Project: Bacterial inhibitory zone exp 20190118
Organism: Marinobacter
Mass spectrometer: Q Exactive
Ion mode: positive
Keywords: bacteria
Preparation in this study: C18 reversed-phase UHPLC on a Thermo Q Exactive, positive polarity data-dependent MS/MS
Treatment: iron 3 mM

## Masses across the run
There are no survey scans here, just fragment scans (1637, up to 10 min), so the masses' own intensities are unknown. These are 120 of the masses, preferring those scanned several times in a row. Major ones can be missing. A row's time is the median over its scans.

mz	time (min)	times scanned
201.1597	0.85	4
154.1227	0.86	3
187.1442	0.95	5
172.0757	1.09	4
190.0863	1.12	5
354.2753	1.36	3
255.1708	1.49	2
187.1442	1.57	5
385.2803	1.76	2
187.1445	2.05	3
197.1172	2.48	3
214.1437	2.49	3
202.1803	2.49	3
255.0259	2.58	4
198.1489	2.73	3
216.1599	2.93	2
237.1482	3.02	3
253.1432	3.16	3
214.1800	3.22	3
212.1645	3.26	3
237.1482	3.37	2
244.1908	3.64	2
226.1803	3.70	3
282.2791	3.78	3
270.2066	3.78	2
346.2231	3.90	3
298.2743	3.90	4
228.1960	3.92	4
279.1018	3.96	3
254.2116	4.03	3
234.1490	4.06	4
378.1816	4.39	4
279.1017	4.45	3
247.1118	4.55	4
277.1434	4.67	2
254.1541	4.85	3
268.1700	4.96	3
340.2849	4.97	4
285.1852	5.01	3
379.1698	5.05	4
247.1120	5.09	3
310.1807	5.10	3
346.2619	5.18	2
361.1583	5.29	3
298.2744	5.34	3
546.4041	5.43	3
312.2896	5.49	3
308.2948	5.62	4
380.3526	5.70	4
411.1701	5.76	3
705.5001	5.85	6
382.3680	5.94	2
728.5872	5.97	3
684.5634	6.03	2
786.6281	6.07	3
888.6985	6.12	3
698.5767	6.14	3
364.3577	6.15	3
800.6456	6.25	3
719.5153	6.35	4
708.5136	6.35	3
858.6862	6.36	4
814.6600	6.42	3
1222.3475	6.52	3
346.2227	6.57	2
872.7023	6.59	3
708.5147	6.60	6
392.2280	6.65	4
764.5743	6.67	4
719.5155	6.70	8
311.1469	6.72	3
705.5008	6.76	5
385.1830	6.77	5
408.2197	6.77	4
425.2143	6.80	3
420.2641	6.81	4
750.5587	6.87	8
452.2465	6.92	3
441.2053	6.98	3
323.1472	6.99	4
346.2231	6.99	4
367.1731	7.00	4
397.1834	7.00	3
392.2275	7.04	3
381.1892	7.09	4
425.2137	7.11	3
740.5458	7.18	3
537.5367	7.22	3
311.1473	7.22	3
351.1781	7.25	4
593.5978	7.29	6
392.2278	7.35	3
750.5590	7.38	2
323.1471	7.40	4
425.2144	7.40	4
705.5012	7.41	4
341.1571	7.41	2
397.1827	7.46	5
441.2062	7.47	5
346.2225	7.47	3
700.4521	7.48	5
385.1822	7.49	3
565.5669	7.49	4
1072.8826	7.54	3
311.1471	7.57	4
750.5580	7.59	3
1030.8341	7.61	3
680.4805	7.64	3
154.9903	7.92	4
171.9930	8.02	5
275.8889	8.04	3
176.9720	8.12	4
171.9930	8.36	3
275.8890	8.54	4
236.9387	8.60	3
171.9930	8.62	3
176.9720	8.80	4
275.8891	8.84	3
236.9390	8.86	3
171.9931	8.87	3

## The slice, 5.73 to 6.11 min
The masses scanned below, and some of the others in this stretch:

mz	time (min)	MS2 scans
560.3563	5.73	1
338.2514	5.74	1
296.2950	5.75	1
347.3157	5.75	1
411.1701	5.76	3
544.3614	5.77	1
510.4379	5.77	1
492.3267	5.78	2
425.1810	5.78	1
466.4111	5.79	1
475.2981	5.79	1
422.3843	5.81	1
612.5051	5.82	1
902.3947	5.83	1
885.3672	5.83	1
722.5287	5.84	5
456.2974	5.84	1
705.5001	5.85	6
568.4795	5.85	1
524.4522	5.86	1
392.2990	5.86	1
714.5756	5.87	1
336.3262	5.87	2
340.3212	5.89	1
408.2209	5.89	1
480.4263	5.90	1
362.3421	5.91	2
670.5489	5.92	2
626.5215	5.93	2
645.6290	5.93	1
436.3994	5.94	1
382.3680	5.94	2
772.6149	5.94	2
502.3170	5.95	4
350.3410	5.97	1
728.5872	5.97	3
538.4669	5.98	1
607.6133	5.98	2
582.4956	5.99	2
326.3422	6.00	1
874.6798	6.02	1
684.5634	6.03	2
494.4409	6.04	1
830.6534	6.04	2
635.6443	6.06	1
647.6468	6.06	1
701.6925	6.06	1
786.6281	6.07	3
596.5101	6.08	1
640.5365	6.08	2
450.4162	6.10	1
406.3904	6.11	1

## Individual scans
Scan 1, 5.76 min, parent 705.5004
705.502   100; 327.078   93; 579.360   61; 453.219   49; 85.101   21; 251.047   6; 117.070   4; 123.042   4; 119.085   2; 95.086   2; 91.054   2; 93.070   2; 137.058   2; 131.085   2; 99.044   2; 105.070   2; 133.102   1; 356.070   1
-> Best ion formula, uncertain: C45H70O4P+. Confidence 0.67.
Peaks:
m/z 85.101 C6H13+
m/z 117.070 C9H9+
m/z 251.047 C12H12O4P+
m/z 327.078 C18H16O4P+
m/z 453.219 C27H34O4P+
m/z 579.360 C36H52O4P+
m/z 705.502 C45H70O4P+ (precursor)
Chance of each structure for C45H69O4P [M+H]+:
tris(2-nonylphenyl) phosphate, CCCCCCCCCc1ccccc1OP(=O)(Oc1ccccc1CCCCCCCCC)Oc1ccccc1CCCCCCCCC (0.09)
tris[2-(7-methyloctyl)phenyl] phosphate, CC(C)CCCCCCc1ccccc1OP(=O)(Oc1ccccc1CCCCCCC(C)C)Oc1ccccc1CCCCCCC(C)C (0.07)
tris(4-nonylphenyl) phosphate, CCCCCCCCCc1ccc(OP(=O)(Oc2ccc(CCCCCCCCC)cc2)Oc2ccc(CCCCCCCCC)cc2)cc1 (0.07)
CCCCCCC(C)(C)c1ccc(OP(=O)(Oc2ccc(C(C)(C)CCCCCC)cc2)Oc2ccc(C(C)(C)CCCCCC)cc2)cc1 (in silico) (0.04)
something else (0.73)

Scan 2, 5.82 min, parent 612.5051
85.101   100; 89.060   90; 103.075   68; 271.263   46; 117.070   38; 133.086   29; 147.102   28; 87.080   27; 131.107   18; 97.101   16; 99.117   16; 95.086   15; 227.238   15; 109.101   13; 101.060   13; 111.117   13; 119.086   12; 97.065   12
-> Best ion formula, uncertain: C32H70NO9+. Confidence 0.75.
Peaks:
m/z 85.101 C6H13+
m/z 87.080 C5H11O+
m/z 95.086 C7H11+
m/z 97.065 C6H9O+
m/z 97.101 C7H13+
m/z 99.117 C7H15+
m/z 101.060 C5H9O2+
m/z 103.075 C5H11O2+
m/z 109.101 C8H13+
m/z 111.117 C8H15+
m/z 117.070 C9H9+
m/z 119.086 C9H11+
m/z 131.107 C7H15O2+
m/z 147.102 C7H15O3+
m/z 227.238 C15H31O+
m/z 271.263 C17H35O2+
Chance of each structure for C32H66O9 [M+NH4]+:
CCCCCCCCCCCCOCC(C)OCC(C)OCC(C)OCC(C)OCCOCCOCCOCCO (0.10)
something else (0.90)

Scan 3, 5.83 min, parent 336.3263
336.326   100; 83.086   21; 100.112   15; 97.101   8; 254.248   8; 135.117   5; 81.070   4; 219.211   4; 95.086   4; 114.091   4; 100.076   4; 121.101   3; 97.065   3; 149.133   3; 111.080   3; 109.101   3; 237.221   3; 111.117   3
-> Ion C22H42NO+, likely [M+H]+ of C22H41NO; structure open. Confidence 0.75.
Peaks:
m/z 81.070 C6H9+
m/z 83.086 C6H11+
m/z 95.086 C7H11+
m/z 97.065 C6H9O+
m/z 97.101 C7H13+
m/z 100.076 C5H10NO+
m/z 100.112 C6H14N+
m/z 109.101 C8H13+
m/z 111.080 C7H11O+
m/z 111.117 C8H15+
m/z 114.091 C6H12NO+
m/z 121.101 C9H13+
m/z 135.117 C10H15+
m/z 149.133 C11H17+
m/z 219.211 C16H27+
m/z 237.221 C16H29O+
m/z 254.248 C16H32NO+
m/z 336.326 C22H42NO+ (precursor)

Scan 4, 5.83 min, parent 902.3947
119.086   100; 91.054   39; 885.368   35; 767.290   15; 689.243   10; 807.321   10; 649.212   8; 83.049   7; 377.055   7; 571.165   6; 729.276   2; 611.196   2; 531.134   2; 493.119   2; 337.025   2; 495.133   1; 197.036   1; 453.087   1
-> Likely CC(C)(c1ccccc1)c1ccc(OP2(=O)OCC3(CO2)COP(=O)(Oc2ccc(C(C)(C)c4ccccc4)cc2C(C)(C)c2ccccc2)OC3)c(C(C)(C)c2ccccc2)c1 (C53H58O8P2, [M+NH4]+). Confidence 0.72.
Peaks:
m/z 83.049 C5H7O+
m/z 91.054 C7H7+
m/z 119.086 C9H11+ (*C(C)(C)c1ccccc1)
m/z 377.055 C14H19O8P2+
m/z 689.243 C38H43O8P2+
m/z 767.290 C44H49O8P2+
m/z 807.321 C47H53O8P2+
m/z 885.368 C53H59O8P2+

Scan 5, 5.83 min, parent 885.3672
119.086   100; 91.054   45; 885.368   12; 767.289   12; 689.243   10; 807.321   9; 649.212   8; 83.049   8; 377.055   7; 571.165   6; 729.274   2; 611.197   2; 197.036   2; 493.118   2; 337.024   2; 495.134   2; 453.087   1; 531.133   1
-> Comes out with scan 4, and together they fit one molecule, C53H58O8P2, as [M+NH4]+ there and [M+H]+ here. Without that clue: Fragments with one fitting formula: 119.086 C9H11+, 91.054 C7H7+, 83.049 C5H7O+. Possible markers: 91.054 (benzyl or tropylium).

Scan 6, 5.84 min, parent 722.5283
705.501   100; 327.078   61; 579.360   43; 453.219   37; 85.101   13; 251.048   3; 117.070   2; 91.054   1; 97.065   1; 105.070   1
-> Best ion formula, uncertain: C45H73NO4P+. Confidence 0.51.
Peaks:
m/z 85.101 C6H13+
m/z 327.078 C18H16O4P+
m/z 453.219 C27H34O4P+
m/z 579.360 C36H52O4P+
m/z 705.501 C45H70O4P+
Chance of each structure for C45H69O4P [M+NH4]+:
tris(4-nonylphenyl) phosphate, CCCCCCCCCc1ccc(OP(=O)(Oc2ccc(CCCCCCCCC)cc2)Oc2ccc(CCCCCCCCC)cc2)cc1 (0.20)
tris(2-nonylphenyl) phosphate, CCCCCCCCCc1ccccc1OP(=O)(Oc1ccccc1CCCCCCCCC)Oc1ccccc1CCCCCCCCC (0.05)
(3-nonylphenyl) bis(4-nonylphenyl) phosphate, CCCCCCCCCc1ccc(OP(=O)(Oc2ccc(CCCCCCCCC)cc2)Oc2cccc(CCCCCCCCC)c2)cc1 (0.03)
CC(C)CCCCCCc1ccc(OP(=O)(Oc2ccc(CCCCCCC(C)C)cc2)Oc2ccc(CCCCCCC(C)C)cc2)cc1 (in silico) (0.03)
something else (0.69)

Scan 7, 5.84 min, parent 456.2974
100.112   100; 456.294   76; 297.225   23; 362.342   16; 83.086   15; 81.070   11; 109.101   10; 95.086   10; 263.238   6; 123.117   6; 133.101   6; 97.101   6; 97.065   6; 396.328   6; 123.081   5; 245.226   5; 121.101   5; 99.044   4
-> Fragments with one fitting formula: 133.101 C10H13+, 123.117 C9H15+, 109.101 C8H13+, 100.112 C6H14N+, 97.101 C7H13+, 97.065 C6H9O+, 95.086 C7H11+, 83.086 C6H11+, 81.070 C6H9+. Ranked ion formulas (unconfirmed): C25H46NO2S2+ 0.45.

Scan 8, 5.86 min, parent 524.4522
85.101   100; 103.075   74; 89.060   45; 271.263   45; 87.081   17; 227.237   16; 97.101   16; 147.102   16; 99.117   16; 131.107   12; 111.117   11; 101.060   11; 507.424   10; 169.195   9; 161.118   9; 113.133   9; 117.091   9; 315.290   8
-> [M+NH4]+ of C28H58O7; a weak lead is CCCCCCCCCCCCOCC(C)OCC(C)OCC(C)OCC(C)OCCOCCO or something close to it. Confidence 0.51.
Peaks:
m/z 85.101 C6H13+
m/z 87.081 C5H11O+
m/z 97.101 C7H13+
m/z 99.117 C7H15+
m/z 101.060 C5H9O2+
m/z 103.075 C5H11O2+
m/z 111.117 C8H15+
m/z 113.133 C8H17+
m/z 117.091 C6H13O2+
m/z 131.107 C7H15O2+
m/z 147.102 C7H15O3+
m/z 161.118 C8H17O3+
m/z 169.195 C12H25+
m/z 227.237 C15H31O+
m/z 271.263 C17H35O2+
m/z 507.424 C28H59O7+
Chance of each structure for C28H58O7 [M+NH4]+:
CCCCCCCCCCCCOCC(C)OCC(C)OCC(C)OCC(C)OCCOCCO (0.27)
something else (0.73)

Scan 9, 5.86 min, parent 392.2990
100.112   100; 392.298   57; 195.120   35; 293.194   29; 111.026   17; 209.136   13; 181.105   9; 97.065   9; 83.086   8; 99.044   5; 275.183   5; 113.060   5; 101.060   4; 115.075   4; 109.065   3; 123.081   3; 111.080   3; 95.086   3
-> Fragments with one fitting formula: 100.112 C6H14N+, 83.086 C6H11+.

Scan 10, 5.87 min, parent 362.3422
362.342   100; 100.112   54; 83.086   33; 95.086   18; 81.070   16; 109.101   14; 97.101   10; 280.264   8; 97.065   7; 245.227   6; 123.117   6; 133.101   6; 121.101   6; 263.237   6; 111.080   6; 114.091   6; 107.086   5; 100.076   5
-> The ion is C24H44NO+. Confidence 1.00.
Peaks:
m/z 81.070 C6H9+
m/z 83.086 C6H11+
m/z 95.086 C7H11+
m/z 97.065 C6H9O+
m/z 97.101 C7H13+
m/z 100.076 C5H10NO+
m/z 100.112 C6H14N+
m/z 107.086 C8H11+
m/z 109.101 C8H13+
m/z 111.080 C7H11O+
m/z 114.091 C6H12NO+
m/z 121.101 C9H13+
m/z 123.117 C9H15+
m/z 133.101 C10H13+
m/z 245.227 C18H29+
m/z 263.237 C18H31O+
m/z 280.264 C18H34NO+
m/z 362.342 C24H44NO+ (precursor)

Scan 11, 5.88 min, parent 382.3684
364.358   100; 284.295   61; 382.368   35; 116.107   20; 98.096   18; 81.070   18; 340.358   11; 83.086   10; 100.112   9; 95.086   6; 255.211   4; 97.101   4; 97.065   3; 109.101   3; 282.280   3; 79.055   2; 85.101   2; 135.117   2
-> Level 3: related to the [M+H]+ ion of amylamine-C18:0, CCCCCCCCCCCCCCCCCC(=O)NCCCCC, with +CO (+27.9949 Da). Ion C24H48NO2+, neutral C24H47NO2. The formula is firmer than the structure.
Peaks:
m/z 81.070 C6H9+
m/z 83.086 C6H11+
m/z 95.086 C7H11+
m/z 97.101 C7H13+
m/z 98.096 C6H12N+
m/z 109.101 C8H13+
m/z 116.107 C6H14NO+
m/z 284.295 C18H38NO+
m/z 364.358 C24H46NO+
m/z 382.368 C24H48NO2+ (precursor)

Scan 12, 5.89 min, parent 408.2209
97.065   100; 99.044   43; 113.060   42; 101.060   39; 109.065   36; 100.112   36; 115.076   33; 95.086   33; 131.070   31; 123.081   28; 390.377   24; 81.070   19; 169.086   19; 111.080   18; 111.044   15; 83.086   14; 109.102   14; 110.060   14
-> Best ion formula, uncertain: C18H34NO9+. Confidence 0.75.
Peaks:
m/z 81.070 C6H9+
m/z 83.086 C6H11+
m/z 95.086 C7H11+
m/z 97.065 C6H9O+
m/z 99.044 C5H7O2+
m/z 101.060 C5H9O2+
m/z 109.065 C7H9O+
m/z 109.102 C8H13+
m/z 111.044 C6H7O2+
m/z 111.080 C7H11O+
m/z 113.060 C6H9O2+
m/z 115.076 C6H11O2+
m/z 131.070 C6H11O3+
m/z 169.086 C9H13O3+

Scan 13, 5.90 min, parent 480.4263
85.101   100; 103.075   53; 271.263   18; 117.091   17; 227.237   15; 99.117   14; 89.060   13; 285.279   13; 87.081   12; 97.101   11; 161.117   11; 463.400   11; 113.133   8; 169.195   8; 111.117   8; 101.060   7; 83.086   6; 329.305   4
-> Ion C26H58NO6+, likely [M+NH4]+ of C26H54O6; structure open. Confidence 0.86. Class: Organooxygen compounds.
Peaks:
m/z 83.086 C6H11+
m/z 85.101 C6H13+
m/z 87.081 C5H11O+
m/z 97.101 C7H13+
m/z 99.117 C7H15+
m/z 101.060 C5H9O2+
m/z 103.075 C5H11O2+
m/z 111.117 C8H15+
m/z 113.133 C8H17+
m/z 117.091 C6H13O2+
m/z 161.117 C8H17O3+
m/z 169.195 C12H25+
m/z 227.237 C15H31O+
m/z 463.400 C26H55O6+
Chance of each structure for C26H54O6 [M+NH4]+:
CCCCCCCCCCCCOCCOCC(C)OCC(C)OCC(C)OCC(C)O (in silico) (0.10)
something else (0.90)

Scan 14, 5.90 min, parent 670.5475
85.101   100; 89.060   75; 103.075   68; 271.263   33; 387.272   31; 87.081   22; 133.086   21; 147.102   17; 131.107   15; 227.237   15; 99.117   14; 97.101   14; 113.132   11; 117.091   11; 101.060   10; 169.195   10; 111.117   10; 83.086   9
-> [M+NH4]+ of C35H72O10; a weak lead is CCCCCCCCCCCCOCC(C)OCC(C)OCC(C)OCC(C)OCC(C)OCCOCCOCCOCCO or something close to it. Confidence 0.52.
Peaks:
m/z 83.086 C6H11+
m/z 85.101 C6H13+
m/z 87.081 C5H11O+
m/z 97.101 C7H13+
m/z 99.117 C7H15+
m/z 101.060 C5H9O2+
m/z 103.075 C5H11O2+
m/z 111.117 C8H15+
m/z 113.132 C8H17+
m/z 117.091 C6H13O2+
m/z 131.107 C7H15O2+
m/z 147.102 C7H15O3+
m/z 169.195 C12H25+
m/z 227.237 C15H31O+
m/z 271.263 C17H35O2+

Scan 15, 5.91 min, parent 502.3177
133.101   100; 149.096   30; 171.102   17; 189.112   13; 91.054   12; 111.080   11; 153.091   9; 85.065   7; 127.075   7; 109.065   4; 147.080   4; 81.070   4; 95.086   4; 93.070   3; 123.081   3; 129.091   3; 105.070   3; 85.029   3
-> [M+NH4]+ of C29H40O6; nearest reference C(O)(CO)C1OC(c2ccc(CCC)cc2)OC2C(CCC)OC(c3ccc(CCC)cc3)OC12, or a close isomer.
Peaks:
m/z 85.065 C5H9O+
m/z 91.054 C7H7+
m/z 105.070 C8H9+
m/z 109.065 C7H9O+
m/z 133.101 C10H13+
m/z 147.080 C10H11O+
m/z 149.096 C10H13O+
m/z 153.091 C9H13O2+
m/z 171.102 C9H15O3+
m/z 189.112 C9H17O4+

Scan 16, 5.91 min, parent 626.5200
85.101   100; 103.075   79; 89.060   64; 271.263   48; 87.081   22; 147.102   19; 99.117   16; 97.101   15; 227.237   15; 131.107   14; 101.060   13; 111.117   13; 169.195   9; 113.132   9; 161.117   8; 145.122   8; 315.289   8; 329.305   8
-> [M+NH4]+ of C33H68O9; a weak lead is CCCCCCCCCCCCOCC(C)OCC(C)OCC(C)OCC(C)OCC(C)OCCOCCOCCO or something close to it. Confidence 0.52. Class: Organooxygen compounds.
Peaks:
m/z 85.101 C6H13+
m/z 87.081 C5H11O+
m/z 97.101 C7H13+
m/z 99.117 C7H15+
m/z 101.060 C5H9O2+
m/z 103.075 C5H11O2+
m/z 111.117 C8H15+
m/z 113.132 C8H17+
m/z 131.107 C7H15O2+
m/z 145.122 C8H17O2+
m/z 147.102 C7H15O3+
m/z 161.117 C8H17O3+
m/z 169.195 C12H25+
m/z 227.237 C15H31O+
m/z 271.263 C17H35O2+
m/z 315.289 C19H39O3+
m/z 329.305 C20H41O3+
Chance of each structure for C33H68O9 [M+NH4]+:
CCCCCCCCCCCCOCC(C)OCC(C)OCC(C)OCC(C)OCC(C)OCCOCCOCCO (0.27)
something else (0.73)

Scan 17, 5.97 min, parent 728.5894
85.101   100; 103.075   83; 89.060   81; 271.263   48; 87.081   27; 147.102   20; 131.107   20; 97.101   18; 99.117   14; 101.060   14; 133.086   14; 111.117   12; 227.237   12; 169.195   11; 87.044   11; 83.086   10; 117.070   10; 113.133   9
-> [M+NH4]+ of C38H78O11; a weak lead is CCCCCCCCCCCCOCC(C)OCC(C)OCC(C)OCC(C)OCC(C)OCC(C)OCCOCCOCCOCCO or something close to it. Confidence 0.51. Class: Organooxygen compounds.
Peaks:
m/z 83.086 C6H11+
m/z 85.101 C6H13+
m/z 87.044 C4H7O2+
m/z 87.081 C5H11O+
m/z 97.101 C7H13+
m/z 99.117 C7H15+
m/z 101.060 C5H9O2+
m/z 103.075 C5H11O2+
m/z 111.117 C8H15+
m/z 113.133 C8H17+
m/z 117.070 C9H9+
m/z 131.107 C7H15O2+
m/z 147.102 C7H15O3+
m/z 169.195 C12H25+
m/z 227.237 C15H31O+
m/z 271.263 C17H35O2+

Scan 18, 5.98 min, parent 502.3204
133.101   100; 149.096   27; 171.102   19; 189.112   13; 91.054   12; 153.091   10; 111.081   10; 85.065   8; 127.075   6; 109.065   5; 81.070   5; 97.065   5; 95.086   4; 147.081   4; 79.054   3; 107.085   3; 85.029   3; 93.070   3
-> Ranked ion formulas (unconfirmed): C26H48NO6S+ 0.74. Assuming C26H48NO6S+: assigned product ions: 189.112 C9H17O4+, 171.102 C9H15O3+, 153.091 C9H13O2+, 149.096 C10H13O+, 133.101 C10H13+, 127.075 C7H11O2+, 111.081 C7H11O+, 109.065 C7H9O+, 97.065 C6H9O+, 91.054 C7H7+, 85.065 C5H9O+, 81.070 C6H9+.

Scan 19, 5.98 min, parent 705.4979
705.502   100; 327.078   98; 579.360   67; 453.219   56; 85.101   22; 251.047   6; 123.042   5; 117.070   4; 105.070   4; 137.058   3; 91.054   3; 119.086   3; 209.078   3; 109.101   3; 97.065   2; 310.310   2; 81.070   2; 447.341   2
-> Best ion formula, uncertain: C45H70O4P+. Confidence 0.67.
Peaks:
m/z 85.101 C6H13+
m/z 117.070 C9H9+
m/z 251.047 C12H12O4P+
m/z 327.078 C18H16O4P+
m/z 453.219 C27H34O4P+
m/z 579.360 C36H52O4P+
m/z 705.502 C45H70O4P+ (precursor)
Chance of each structure for C45H69O4P [M+H]+:
tris(2-nonylphenyl) phosphate, CCCCCCCCCc1ccccc1OP(=O)(Oc1ccccc1CCCCCCCCC)Oc1ccccc1CCCCCCCCC (0.09)
tris[2-(7-methyloctyl)phenyl] phosphate, CC(C)CCCCCCc1ccccc1OP(=O)(Oc1ccccc1CCCCCCC(C)C)Oc1ccccc1CCCCCCC(C)C (0.07)
tris(4-nonylphenyl) phosphate, CCCCCCCCCc1ccc(OP(=O)(Oc2ccc(CCCCCCCCC)cc2)Oc2ccc(CCCCCCCCC)cc2)cc1 (0.07)
CCCCCCC(C)(C)c1ccc(OP(=O)(Oc2ccc(C(C)(C)CCCCCC)cc2)Oc2ccc(C(C)(C)CCCCCC)cc2)cc1 (in silico) (0.04)
something else (0.73)

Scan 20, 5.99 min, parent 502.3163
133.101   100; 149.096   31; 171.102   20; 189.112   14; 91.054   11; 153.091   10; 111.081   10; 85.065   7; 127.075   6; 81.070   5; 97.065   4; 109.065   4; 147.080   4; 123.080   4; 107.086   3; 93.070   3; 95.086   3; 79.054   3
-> C29H40O6, [M+NH4]+: CCCc1ccc(C2OC(C(O)CO)C3OC(c4ccc(CCC)cc4)OC(CCC)C3O2)cc1 or an isomer (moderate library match). Compound class: Benzenoids > Benzene and substituted derivatives.
Peaks:
m/z 79.054 C6H7+
m/z 85.065 C5H9O+
m/z 91.054 C7H7+
m/z 109.065 C7H9O+
m/z 133.101 C10H13+
m/z 147.080 C10H11O+
m/z 149.096 C10H13O+
m/z 153.091 C9H13O2+
m/z 171.102 C9H15O3+
m/z 189.112 C9H17O4+

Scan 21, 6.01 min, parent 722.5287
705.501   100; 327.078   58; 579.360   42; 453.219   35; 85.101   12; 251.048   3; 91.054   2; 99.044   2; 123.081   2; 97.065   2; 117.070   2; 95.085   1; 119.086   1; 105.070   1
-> Best ion formula, uncertain: C45H73NO4P+. Confidence 0.51.
Peaks:
m/z 85.101 C6H13+
m/z 327.078 C18H16O4P+
m/z 453.219 C27H34O4P+
m/z 579.360 C36H52O4P+
m/z 705.501 C45H70O4P+
Chance of each structure for C45H69O4P [M+NH4]+:
tris(4-nonylphenyl) phosphate, CCCCCCCCCc1ccc(OP(=O)(Oc2ccc(CCCCCCCCC)cc2)Oc2ccc(CCCCCCCCC)cc2)cc1 (0.20)
tris(2-nonylphenyl) phosphate, CCCCCCCCCc1ccccc1OP(=O)(Oc1ccccc1CCCCCCCCC)Oc1ccccc1CCCCCCCCC (0.05)
(3-nonylphenyl) bis(4-nonylphenyl) phosphate, CCCCCCCCCc1ccc(OP(=O)(Oc2ccc(CCCCCCCCC)cc2)Oc2cccc(CCCCCCCCC)c2)cc1 (0.03)
CC(C)CCCCCCc1ccc(OP(=O)(Oc2ccc(CCCCCCC(C)C)cc2)Oc2ccc(CCCCCCC(C)C)cc2)cc1 (in silico) (0.03)
something else (0.69)

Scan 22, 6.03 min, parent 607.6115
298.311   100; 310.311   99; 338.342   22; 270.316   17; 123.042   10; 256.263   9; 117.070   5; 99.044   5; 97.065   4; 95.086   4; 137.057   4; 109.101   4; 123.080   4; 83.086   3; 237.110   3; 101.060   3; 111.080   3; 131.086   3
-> Ranked ion formulas (unconfirmed): C39H79N2O2+ 0.14.

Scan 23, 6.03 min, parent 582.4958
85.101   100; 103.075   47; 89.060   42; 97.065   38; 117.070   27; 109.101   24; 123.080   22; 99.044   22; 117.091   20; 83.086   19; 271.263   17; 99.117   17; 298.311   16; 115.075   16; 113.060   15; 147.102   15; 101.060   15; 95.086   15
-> [M+NH4]+ of C31H64O8; a weak lead is CCCCCCCCCCCCOCC(C)OCC(C)OCC(C)OCC(C)OCC(C)OCCOCCO or something close to it. Confidence 0.50. Class: Organooxygen compounds.
Peaks:
m/z 83.086 C6H11+
m/z 85.101 C6H13+
m/z 95.086 C7H11+
m/z 97.065 C6H9O+
m/z 99.044 C5H7O2+
m/z 99.117 C7H15+
m/z 101.060 C5H9O2+
m/z 103.075 C5H11O2+
m/z 109.101 C8H13+
m/z 113.060 C6H9O2+
m/z 115.075 C6H11O2+
m/z 117.070 C9H9+
m/z 117.091 C6H13O2+
m/z 147.102 C7H15O3+
m/z 271.263 C17H35O2+
m/z 298.311 C19H40NO+
Chance of each structure for C31H64O8 [M+NH4]+:
CCCCCCCCCCCCOCC(C)OCC(C)OCC(C)OCC(C)OCC(C)OCCOCCO (0.35)
something else (0.65)

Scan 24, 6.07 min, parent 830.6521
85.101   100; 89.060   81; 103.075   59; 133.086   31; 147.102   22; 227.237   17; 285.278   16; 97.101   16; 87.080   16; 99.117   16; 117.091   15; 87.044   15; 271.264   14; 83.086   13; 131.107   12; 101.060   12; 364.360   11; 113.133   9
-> Ion C43H92NO13+, likely [M+NH4]+ of C43H88O13; structure open. Confidence 0.90. Class: Organooxygen compounds.
Peaks:
m/z 83.086 C6H11+
m/z 85.101 C6H13+
m/z 87.044 C4H7O2+
m/z 87.080 C5H11O+
m/z 89.060 C4H9O2+
m/z 97.101 C7H13+
m/z 99.117 C7H15+
m/z 101.060 C5H9O2+
m/z 103.075 C5H11O2+
m/z 113.133 C8H17+
m/z 117.091 C6H13O2+
m/z 131.107 C7H15O2+
m/z 133.086 C6H13O3+
m/z 147.102 C7H15O3+
m/z 227.237 C15H31O+
m/z 271.264 C17H35O2+
m/z 285.278 C18H37O2+
m/z 364.360 C24H46NO+

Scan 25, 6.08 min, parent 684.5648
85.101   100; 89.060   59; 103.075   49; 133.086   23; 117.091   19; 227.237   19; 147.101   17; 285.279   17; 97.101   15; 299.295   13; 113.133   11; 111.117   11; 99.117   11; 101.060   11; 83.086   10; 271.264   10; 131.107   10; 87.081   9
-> Ion C36H78NO10+, likely [M+NH4]+ of C36H74O10; structure open. Confidence 0.98. Class: Organooxygen compounds.
Peaks:
m/z 83.086 C6H11+
m/z 85.101 C6H13+
m/z 87.081 C5H11O+
m/z 97.101 C7H13+
m/z 99.117 C7H15+
m/z 101.060 C5H9O2+
m/z 103.075 C5H11O2+
m/z 111.117 C8H15+
m/z 113.133 C8H17+
m/z 117.091 C6H13O2+
m/z 131.107 C7H15O2+
m/z 147.101 C7H15O3+
m/z 227.237 C15H31O+
m/z 271.264 C17H35O2+
m/z 285.279 C18H37O2+
m/z 299.295 C19H39O2+
Chance of each structure for C36H74O10 [M+NH4]+:
CCCCCCCCCCCCOCC(C)OCC(C)OCC(C)OCC(C)OCC(C)OCC(C)OCCOCCOCCO (0.27)
something else (0.73)

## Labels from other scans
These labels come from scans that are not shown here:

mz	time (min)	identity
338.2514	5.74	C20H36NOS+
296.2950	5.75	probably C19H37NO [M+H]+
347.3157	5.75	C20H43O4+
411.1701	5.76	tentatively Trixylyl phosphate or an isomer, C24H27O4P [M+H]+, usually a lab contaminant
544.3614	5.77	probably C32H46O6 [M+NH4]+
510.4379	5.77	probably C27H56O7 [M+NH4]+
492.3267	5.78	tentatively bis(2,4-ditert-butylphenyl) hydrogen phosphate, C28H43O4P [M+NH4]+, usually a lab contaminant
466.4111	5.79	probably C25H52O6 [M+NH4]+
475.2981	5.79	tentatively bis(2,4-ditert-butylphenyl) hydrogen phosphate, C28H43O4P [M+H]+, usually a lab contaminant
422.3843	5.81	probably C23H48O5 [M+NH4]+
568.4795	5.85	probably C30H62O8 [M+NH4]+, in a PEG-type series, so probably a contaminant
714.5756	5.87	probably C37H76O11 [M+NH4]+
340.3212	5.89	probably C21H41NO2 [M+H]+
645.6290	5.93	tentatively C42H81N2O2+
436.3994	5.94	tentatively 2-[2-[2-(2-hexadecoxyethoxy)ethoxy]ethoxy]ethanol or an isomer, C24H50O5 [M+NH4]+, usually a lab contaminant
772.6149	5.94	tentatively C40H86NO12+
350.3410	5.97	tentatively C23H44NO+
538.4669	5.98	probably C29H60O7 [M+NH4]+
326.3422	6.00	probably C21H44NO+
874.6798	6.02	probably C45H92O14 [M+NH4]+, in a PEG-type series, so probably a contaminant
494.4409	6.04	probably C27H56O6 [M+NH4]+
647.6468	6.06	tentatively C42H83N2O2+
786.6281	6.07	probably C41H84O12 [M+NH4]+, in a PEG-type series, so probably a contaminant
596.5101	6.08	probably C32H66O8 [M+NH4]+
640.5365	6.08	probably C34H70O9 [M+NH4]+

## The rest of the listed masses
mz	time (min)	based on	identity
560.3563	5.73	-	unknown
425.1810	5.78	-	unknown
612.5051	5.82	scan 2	tentatively C32H70NO9+, in a PEG-type series, so probably a contaminant
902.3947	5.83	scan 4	likely CC(C)(c1ccccc1)c1ccc(OP2(=O)OCC3(CO2)COP(=O)(Oc2ccc(C(C)(C)c4ccccc4)cc2C(C)(C)c2ccccc2)OC3)c(C(C)(C)c2ccccc2)c1, C53H58O8P2 [M+NH4]+, usually a lab contaminant
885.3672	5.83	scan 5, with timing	probably [M+H]+ of the molecule that gives 902.3947 (C53H58O8P2), usually a lab contaminant
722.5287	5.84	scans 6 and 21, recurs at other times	tentatively C45H73NO4P+ (perhaps background, or a peak's tail)
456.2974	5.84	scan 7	unknown
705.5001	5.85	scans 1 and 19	tentatively C45H70O4P+
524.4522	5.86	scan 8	tentatively CCCCCCCCCCCCOCC(C)OCC(C)OCC(C)OCC(C)OCCOCCO or an isomer, C28H58O7 [M+NH4]+, usually a lab contaminant
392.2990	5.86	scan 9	unknown
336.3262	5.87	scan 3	probably C22H41NO [M+H]+
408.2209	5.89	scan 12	tentatively C18H34NO9+
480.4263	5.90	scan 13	probably C26H54O6 [M+NH4]+, in a PEG-type series, so probably a contaminant
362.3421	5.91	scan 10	C24H44NO+
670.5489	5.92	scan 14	tentatively CCCCCCCCCCCCOCC(C)OCC(C)OCC(C)OCC(C)OCC(C)OCCOCCOCCOCCO or an isomer, C35H72O10 [M+NH4]+, usually a lab contaminant
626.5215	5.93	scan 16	tentatively CCCCCCCCCCCCOCC(C)OCC(C)OCC(C)OCC(C)OCC(C)OCCOCCOCCO or an isomer, C33H68O9 [M+NH4]+, usually a lab contaminant
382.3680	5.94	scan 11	probably C24H47NO2 [M+H]+
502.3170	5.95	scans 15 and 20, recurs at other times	tentatively CCCc1ccc(C2OC(C(O)CO)C3OC(c4ccc(CCC)cc4)OC(CCC)C3O2)cc1 or an isomer, C29H40O6 [M+NH4]+ (perhaps background, or a peak's tail)
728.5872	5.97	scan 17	tentatively CCCCCCCCCCCCOCC(C)OCC(C)OCC(C)OCC(C)OCC(C)OCC(C)OCCOCCOCCOCCO or an isomer, C38H78O11 [M+NH4]+, usually a lab contaminant
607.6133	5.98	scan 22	unknown
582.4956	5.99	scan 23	tentatively CCCCCCCCCCCCOCC(C)OCC(C)OCC(C)OCC(C)OCC(C)OCCOCCO or an isomer, C31H64O8 [M+NH4]+, usually a lab contaminant
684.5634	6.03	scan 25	probably C36H74O10 [M+NH4]+
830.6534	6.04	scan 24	probably C43H88O13 [M+NH4]+, in a PEG-type series, so probably a contaminant
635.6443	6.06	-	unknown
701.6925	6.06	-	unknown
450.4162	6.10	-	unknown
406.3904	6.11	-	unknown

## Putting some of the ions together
- At 5.83 min, 2 masses probably come from one molecule, likely CC(C)(c1ccccc1)c1ccc(OP2(=O)OCC3(CO2)COP(=O)(Oc2ccc(C(C)(C)c4ccccc4)cc2C(C)(C)c2ccccc2)OC3)c(C(C)(C)c2ccccc2)c1 (C53H58O8P2), usually a lab contaminant: 902.3947 [M+NH4]+ and 885.3672 [M+H]+.